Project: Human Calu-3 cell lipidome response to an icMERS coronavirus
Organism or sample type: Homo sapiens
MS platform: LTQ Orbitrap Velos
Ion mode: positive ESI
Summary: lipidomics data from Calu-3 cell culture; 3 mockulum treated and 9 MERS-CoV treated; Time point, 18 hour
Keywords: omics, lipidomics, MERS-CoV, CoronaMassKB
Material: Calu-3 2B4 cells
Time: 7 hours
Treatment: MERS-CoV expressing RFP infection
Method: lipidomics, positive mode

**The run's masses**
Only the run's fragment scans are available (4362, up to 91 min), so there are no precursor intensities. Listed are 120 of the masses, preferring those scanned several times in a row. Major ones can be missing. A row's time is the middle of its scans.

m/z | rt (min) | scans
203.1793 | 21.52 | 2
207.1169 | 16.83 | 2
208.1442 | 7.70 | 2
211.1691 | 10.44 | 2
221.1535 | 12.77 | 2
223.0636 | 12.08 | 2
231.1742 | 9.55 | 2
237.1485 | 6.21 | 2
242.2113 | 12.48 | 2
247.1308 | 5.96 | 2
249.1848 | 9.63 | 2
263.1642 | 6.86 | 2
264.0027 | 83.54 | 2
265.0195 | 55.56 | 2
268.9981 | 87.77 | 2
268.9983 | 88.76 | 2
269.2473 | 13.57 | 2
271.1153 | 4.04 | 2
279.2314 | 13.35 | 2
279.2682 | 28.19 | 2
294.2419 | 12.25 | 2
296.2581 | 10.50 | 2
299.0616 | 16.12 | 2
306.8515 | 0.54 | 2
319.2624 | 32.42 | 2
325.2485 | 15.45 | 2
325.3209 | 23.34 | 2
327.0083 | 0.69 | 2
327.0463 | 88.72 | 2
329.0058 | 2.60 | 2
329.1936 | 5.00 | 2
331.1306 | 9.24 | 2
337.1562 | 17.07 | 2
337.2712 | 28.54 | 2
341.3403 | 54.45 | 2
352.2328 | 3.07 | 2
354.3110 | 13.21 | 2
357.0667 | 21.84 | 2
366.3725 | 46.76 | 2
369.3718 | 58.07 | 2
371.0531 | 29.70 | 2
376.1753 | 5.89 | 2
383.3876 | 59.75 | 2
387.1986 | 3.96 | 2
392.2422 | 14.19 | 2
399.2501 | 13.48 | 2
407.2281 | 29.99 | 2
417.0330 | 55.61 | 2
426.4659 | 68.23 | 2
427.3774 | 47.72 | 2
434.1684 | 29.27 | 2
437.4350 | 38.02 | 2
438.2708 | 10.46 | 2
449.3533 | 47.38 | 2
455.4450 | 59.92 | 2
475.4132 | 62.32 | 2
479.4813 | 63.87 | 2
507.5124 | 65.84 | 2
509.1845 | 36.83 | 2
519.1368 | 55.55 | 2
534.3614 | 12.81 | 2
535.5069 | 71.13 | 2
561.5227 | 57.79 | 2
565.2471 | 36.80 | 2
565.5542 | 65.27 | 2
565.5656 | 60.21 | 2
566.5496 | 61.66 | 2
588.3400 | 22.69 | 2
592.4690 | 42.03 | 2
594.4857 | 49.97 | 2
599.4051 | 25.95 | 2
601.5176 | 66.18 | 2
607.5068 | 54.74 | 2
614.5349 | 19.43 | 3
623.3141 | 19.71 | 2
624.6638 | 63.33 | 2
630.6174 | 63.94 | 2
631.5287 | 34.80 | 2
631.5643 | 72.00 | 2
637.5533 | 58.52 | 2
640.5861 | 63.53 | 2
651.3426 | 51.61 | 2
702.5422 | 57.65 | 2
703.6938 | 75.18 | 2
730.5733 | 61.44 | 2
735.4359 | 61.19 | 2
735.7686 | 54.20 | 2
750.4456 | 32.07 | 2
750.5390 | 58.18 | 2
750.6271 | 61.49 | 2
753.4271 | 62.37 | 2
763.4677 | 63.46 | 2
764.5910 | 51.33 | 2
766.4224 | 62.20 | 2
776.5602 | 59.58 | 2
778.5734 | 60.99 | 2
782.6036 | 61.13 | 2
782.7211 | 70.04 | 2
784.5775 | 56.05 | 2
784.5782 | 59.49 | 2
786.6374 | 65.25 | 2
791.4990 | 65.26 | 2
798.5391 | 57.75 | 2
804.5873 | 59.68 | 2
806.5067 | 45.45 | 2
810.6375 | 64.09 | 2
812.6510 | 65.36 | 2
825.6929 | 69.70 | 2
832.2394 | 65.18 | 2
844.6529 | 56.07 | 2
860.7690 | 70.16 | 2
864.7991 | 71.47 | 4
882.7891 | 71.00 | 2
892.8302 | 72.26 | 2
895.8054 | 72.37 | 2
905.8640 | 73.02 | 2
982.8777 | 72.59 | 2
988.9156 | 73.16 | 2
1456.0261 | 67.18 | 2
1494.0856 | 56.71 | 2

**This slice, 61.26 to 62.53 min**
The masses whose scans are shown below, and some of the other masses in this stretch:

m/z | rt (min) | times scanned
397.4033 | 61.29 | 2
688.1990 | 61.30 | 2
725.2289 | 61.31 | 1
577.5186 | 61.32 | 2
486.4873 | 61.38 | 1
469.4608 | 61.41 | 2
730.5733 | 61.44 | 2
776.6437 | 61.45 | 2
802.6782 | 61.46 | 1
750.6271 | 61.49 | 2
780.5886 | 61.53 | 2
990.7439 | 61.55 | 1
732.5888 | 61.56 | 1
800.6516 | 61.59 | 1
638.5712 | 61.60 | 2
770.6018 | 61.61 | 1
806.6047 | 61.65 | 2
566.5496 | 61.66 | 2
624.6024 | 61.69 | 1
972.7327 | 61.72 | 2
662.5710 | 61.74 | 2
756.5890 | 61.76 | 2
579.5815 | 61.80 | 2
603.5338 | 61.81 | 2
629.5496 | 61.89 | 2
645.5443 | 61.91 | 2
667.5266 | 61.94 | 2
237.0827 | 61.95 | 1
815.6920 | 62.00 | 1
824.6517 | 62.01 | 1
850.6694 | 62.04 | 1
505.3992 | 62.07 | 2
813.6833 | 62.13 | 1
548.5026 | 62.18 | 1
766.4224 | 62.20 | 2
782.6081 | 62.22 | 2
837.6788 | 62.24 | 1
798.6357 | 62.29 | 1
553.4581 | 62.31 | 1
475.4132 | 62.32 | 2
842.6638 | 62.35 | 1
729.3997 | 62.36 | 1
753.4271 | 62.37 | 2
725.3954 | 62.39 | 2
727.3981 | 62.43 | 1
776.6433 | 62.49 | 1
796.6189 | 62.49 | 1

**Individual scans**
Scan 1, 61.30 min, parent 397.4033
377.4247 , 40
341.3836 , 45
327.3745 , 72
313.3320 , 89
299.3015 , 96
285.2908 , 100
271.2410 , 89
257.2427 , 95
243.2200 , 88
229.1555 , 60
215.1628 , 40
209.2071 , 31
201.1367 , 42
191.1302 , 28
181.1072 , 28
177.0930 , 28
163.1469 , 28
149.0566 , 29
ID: Tentative composition C26H53O2+. A better scan would help confirm this. Some main peaks are unassigned, so the spectrum may be mixed.

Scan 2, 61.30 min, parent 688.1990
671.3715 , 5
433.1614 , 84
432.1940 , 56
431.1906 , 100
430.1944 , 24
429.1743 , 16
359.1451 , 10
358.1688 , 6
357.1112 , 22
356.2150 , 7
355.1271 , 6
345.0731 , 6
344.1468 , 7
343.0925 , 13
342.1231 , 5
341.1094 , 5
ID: Ranked ion formulas (unconfirmed): C29H39NO16P+, score 0.21; C34H35NNaO13+, score 0.13.

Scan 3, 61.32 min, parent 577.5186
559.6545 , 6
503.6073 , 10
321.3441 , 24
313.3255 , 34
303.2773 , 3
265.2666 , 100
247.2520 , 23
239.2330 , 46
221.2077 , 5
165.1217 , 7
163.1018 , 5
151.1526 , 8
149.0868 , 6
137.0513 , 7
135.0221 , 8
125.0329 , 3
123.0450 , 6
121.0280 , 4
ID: Composition C37H69O4+; not identified further. A better scan would help confirm this.

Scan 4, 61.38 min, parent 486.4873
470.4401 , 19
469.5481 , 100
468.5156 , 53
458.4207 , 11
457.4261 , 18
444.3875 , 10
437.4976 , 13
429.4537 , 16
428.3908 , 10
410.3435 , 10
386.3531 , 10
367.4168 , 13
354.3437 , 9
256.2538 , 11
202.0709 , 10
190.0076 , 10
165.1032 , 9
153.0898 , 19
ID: Tentative composition C30H64NO3+.

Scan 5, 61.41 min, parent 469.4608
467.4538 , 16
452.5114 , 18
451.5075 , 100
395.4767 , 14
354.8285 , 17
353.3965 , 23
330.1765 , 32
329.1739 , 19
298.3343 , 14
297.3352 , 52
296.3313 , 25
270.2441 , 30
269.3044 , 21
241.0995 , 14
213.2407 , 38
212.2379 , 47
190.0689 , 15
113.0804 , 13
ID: Tentative composition C30H61O3+. A better scan would help confirm this.

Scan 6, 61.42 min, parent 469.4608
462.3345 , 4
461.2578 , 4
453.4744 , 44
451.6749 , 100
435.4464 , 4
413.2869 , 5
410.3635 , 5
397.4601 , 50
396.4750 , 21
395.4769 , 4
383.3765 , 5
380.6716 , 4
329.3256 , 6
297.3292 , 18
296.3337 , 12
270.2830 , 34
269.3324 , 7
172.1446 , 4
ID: Tentative composition C30H61O3+. A better scan would help confirm this. Some main peaks are unassigned, so the spectrum may be mixed.

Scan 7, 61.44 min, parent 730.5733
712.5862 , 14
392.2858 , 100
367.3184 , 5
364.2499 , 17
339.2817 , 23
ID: Composition C41H81NO7P+; not identified further. A better scan would help confirm this.

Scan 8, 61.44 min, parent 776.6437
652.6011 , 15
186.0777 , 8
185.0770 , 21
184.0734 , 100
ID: A weak lead: PC O-36:1, C44H88NO7P, [M+H]+. What was isolated is the M+2 isotope of that ion.

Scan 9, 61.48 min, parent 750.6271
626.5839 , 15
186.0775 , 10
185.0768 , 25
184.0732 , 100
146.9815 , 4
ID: Tentative composition C42H87NO7P+. What was isolated is the M+2 isotope of that ion.

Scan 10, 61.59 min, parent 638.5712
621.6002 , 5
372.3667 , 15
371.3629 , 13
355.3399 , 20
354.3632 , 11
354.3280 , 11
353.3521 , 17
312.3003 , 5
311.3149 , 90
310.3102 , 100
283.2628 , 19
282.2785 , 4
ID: Tentative composition C39H76NO5+.

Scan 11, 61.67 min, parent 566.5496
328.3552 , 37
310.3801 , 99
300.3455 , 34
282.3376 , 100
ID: Tentative composition C36H72NO3+. Some main peaks are unassigned, so the spectrum may be mixed.

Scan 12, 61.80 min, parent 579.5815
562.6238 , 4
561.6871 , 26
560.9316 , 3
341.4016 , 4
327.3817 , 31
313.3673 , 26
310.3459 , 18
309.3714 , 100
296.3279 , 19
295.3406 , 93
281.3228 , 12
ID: Composition C37H75N2O2+; not identified further. A better scan would help confirm this. Some main peaks are unassigned, so the spectrum may be mixed.

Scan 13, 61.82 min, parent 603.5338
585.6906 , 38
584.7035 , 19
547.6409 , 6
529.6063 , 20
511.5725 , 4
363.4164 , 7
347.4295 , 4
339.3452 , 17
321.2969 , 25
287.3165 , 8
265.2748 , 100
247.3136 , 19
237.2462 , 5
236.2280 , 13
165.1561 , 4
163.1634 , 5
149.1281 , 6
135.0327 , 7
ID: Tentative composition C39H71O4+.

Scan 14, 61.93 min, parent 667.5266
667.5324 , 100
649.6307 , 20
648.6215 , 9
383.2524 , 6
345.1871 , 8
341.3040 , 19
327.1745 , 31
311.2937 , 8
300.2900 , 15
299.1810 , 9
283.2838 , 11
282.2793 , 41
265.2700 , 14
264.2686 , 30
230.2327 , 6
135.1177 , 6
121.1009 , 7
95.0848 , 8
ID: By mass alone: 121.1009 C9H13+.

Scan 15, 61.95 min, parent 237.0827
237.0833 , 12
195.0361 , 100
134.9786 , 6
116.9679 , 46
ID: Likely inorganic or metal-containing ion.

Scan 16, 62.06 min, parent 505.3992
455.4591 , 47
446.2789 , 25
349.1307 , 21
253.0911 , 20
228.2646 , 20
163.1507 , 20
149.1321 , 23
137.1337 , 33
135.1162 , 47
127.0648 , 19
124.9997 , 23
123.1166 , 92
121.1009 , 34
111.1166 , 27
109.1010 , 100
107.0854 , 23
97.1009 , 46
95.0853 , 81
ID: Tentative composition C30H53N2O4+. A better scan would help confirm this.
Assigned peaks: 149.1321 C11H17+ | 135.1162 C10H15+ | 123.1166 C9H15+ | 121.1009 C9H13+ | 111.1166 C8H15+ | 109.1010 C8H13+ | 107.0854 C8H11+ | 97.1009 C7H13+ | 95.0853 C7H11+

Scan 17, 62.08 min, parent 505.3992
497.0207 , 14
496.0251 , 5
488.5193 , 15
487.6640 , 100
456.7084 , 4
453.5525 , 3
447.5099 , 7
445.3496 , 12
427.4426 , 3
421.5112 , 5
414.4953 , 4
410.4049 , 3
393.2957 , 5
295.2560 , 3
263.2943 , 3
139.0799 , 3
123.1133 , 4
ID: Tentative composition C30H53N2O4+. A better scan would help confirm this.

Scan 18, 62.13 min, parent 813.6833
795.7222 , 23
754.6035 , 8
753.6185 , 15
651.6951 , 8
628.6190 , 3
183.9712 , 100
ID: Tentative composition C47H94N2O6P+. A better scan would help confirm this. Some main peaks are unassigned, so the spectrum may be mixed.

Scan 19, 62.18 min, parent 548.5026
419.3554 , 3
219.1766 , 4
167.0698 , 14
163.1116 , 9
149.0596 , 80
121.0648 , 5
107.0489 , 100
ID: [M+NH4]+ of C35H62O3; probably Irganox 1076, CCCCCCCCCCCCCCCCCCOC(=O)CCc1cc(C(C)(C)C)c(O)c(C(C)(C)C)c1 or a near isomer. Class: Fatty Acyls.
Assigned peaks: 167.0698 C9H11O3+ | 163.1116 C11H15O+ | 149.0596 C9H9O2+ | 121.0648 C8H9O+ | 107.0489 C7H7O+

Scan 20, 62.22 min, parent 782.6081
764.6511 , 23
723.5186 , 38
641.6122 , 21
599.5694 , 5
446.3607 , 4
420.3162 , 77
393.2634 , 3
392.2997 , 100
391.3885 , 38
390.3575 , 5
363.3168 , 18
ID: Composition C45H85NO7P+; not identified further. A better scan would help confirm this.

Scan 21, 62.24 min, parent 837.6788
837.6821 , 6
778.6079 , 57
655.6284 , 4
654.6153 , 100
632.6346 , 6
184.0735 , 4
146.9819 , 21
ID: Probably SM 42:1;O2, C47H95N2O6P, as [M+Na]+.
Assigned peaks: 837.6821 precursor | 778.6079 C44H86NNaO6P+ (C3H9N lost) | 632.6346 C42H82NO2+ | 146.9819 C2H5NaO4P+

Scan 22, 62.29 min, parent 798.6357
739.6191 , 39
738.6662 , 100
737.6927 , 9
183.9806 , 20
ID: Tentative composition C46H89NO7P+.

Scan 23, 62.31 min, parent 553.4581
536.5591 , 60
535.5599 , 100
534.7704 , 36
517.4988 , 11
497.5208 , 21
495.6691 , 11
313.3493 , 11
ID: Composition C35H62NaO3+; not identified further. This ion alone may not settle the call.

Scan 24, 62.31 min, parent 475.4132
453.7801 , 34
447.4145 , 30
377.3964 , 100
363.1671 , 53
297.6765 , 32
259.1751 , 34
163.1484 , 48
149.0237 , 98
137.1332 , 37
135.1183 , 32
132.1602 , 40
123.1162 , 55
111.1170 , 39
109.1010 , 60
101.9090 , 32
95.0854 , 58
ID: Tentative composition C31H55O3+.

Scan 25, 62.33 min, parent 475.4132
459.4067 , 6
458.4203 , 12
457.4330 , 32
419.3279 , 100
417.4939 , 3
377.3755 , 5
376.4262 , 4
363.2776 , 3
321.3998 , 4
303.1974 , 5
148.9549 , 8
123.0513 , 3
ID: Tentative composition C31H55O3+. A better scan would help confirm this. Some main peaks are unassigned, so the spectrum may be mixed.

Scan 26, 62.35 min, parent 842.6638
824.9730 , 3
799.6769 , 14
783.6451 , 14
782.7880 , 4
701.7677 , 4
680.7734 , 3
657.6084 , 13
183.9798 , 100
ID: Tentative composition C48H93NO8P+. A better scan would help confirm this.

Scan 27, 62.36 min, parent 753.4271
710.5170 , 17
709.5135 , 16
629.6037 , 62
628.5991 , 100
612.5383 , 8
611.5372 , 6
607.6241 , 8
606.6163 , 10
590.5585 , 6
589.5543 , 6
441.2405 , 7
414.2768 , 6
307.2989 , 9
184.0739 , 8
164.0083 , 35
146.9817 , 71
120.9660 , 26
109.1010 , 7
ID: By mass alone: 109.1010 C8H13+.

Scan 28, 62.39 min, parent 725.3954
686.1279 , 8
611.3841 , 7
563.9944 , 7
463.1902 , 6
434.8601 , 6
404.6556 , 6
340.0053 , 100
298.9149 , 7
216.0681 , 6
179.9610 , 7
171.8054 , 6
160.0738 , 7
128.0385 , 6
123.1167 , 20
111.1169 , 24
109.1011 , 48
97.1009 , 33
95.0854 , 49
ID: By mass alone: 123.1167 C9H15+, 111.1169 C8H15+, 109.1011 C8H13+, 97.1009 C7H13+, 95.0854 C7H11+.

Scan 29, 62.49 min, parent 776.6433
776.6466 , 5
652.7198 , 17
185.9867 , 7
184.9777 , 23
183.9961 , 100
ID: Tentative composition C44H89NO7P+. What was isolated is the M+2 isotope of that ion.

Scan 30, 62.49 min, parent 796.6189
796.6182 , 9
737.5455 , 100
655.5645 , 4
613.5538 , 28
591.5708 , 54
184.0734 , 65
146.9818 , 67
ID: Tentative composition C44H88NNaO7P+. Class: Glycerophospholipids.
Assigned peaks: 796.6182 precursor | 737.5455 C41H79NaO7P+ (C3H9N lost) | 146.9818 C2H5NaO4P+

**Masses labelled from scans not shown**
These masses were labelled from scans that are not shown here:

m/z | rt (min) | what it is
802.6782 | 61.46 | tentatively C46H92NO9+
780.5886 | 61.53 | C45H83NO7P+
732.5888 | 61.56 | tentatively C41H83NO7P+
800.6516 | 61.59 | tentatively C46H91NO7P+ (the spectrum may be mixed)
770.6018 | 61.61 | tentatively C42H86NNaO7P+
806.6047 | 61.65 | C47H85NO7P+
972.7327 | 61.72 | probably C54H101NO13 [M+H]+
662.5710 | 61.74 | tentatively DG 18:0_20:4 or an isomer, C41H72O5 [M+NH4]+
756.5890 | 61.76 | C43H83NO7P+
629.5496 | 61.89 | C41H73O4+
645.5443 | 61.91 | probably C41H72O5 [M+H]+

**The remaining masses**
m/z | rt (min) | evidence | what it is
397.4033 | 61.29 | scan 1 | tentatively C26H53O2+ (the spectrum may be mixed)
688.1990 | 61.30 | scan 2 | not assigned
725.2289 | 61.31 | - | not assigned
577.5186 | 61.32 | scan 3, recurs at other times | probably C37H69O4+ (perhaps background, or a peak's tail)
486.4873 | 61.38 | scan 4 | tentatively C30H64NO3+
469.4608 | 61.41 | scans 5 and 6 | tentatively C30H61O3+
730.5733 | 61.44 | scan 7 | probably C41H81NO7P+
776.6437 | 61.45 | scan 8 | perhaps an isotope peak of C44H89NO7P+
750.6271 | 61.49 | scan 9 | perhaps an isotope peak of C42H87NO7P+
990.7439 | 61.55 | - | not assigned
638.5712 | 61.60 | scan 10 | tentatively C39H76NO5+
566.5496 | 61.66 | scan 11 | tentatively C36H72NO3+ (the spectrum may be mixed)
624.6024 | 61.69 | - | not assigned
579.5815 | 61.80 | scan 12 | probably C37H75N2O2+ (the spectrum may be mixed)
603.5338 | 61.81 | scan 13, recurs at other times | tentatively C39H71O4+ (perhaps background, or a peak's tail)
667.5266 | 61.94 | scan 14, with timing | probably [M+Na]+ of the molecule that gives 645.5443 (C41H72O5)
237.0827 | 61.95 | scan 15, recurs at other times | probably an inorganic or metal-containing ion (perhaps background, or a peak's tail)
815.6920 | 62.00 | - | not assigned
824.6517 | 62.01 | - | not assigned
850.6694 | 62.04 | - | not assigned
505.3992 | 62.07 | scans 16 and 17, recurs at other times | tentatively C30H53N2O4+ (perhaps background, or a peak's tail)
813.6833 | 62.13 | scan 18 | tentatively C47H94N2O6P+ (the spectrum may be mixed)
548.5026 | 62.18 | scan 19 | likely Irganox 1076 or an isomer, C35H62O3 [M+NH4]+, usually a lab contaminant
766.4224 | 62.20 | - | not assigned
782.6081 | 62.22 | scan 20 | probably C45H85NO7P+
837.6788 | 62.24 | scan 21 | likely SM 42:1;O2, C47H95N2O6P [M+Na]+
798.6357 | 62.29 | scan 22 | tentatively C46H89NO7P+
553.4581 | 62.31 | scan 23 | probably C35H62NaO3+
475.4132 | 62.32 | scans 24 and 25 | tentatively C31H55O3+
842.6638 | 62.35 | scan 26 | tentatively C48H93NO8P+
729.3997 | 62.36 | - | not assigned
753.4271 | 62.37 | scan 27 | not assigned
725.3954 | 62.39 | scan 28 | not assigned
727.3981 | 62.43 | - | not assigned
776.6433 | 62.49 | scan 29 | perhaps an isotope peak of C44H89NO7P+
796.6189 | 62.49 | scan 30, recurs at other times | tentatively C44H88NNaO7P+ (perhaps background, or a peak's tail)

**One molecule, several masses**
- At 61.91 min, 2 masses probably come from one molecule, C41H72O5: 645.5443 [M+H]+ and 667.5266 [M+Na]+.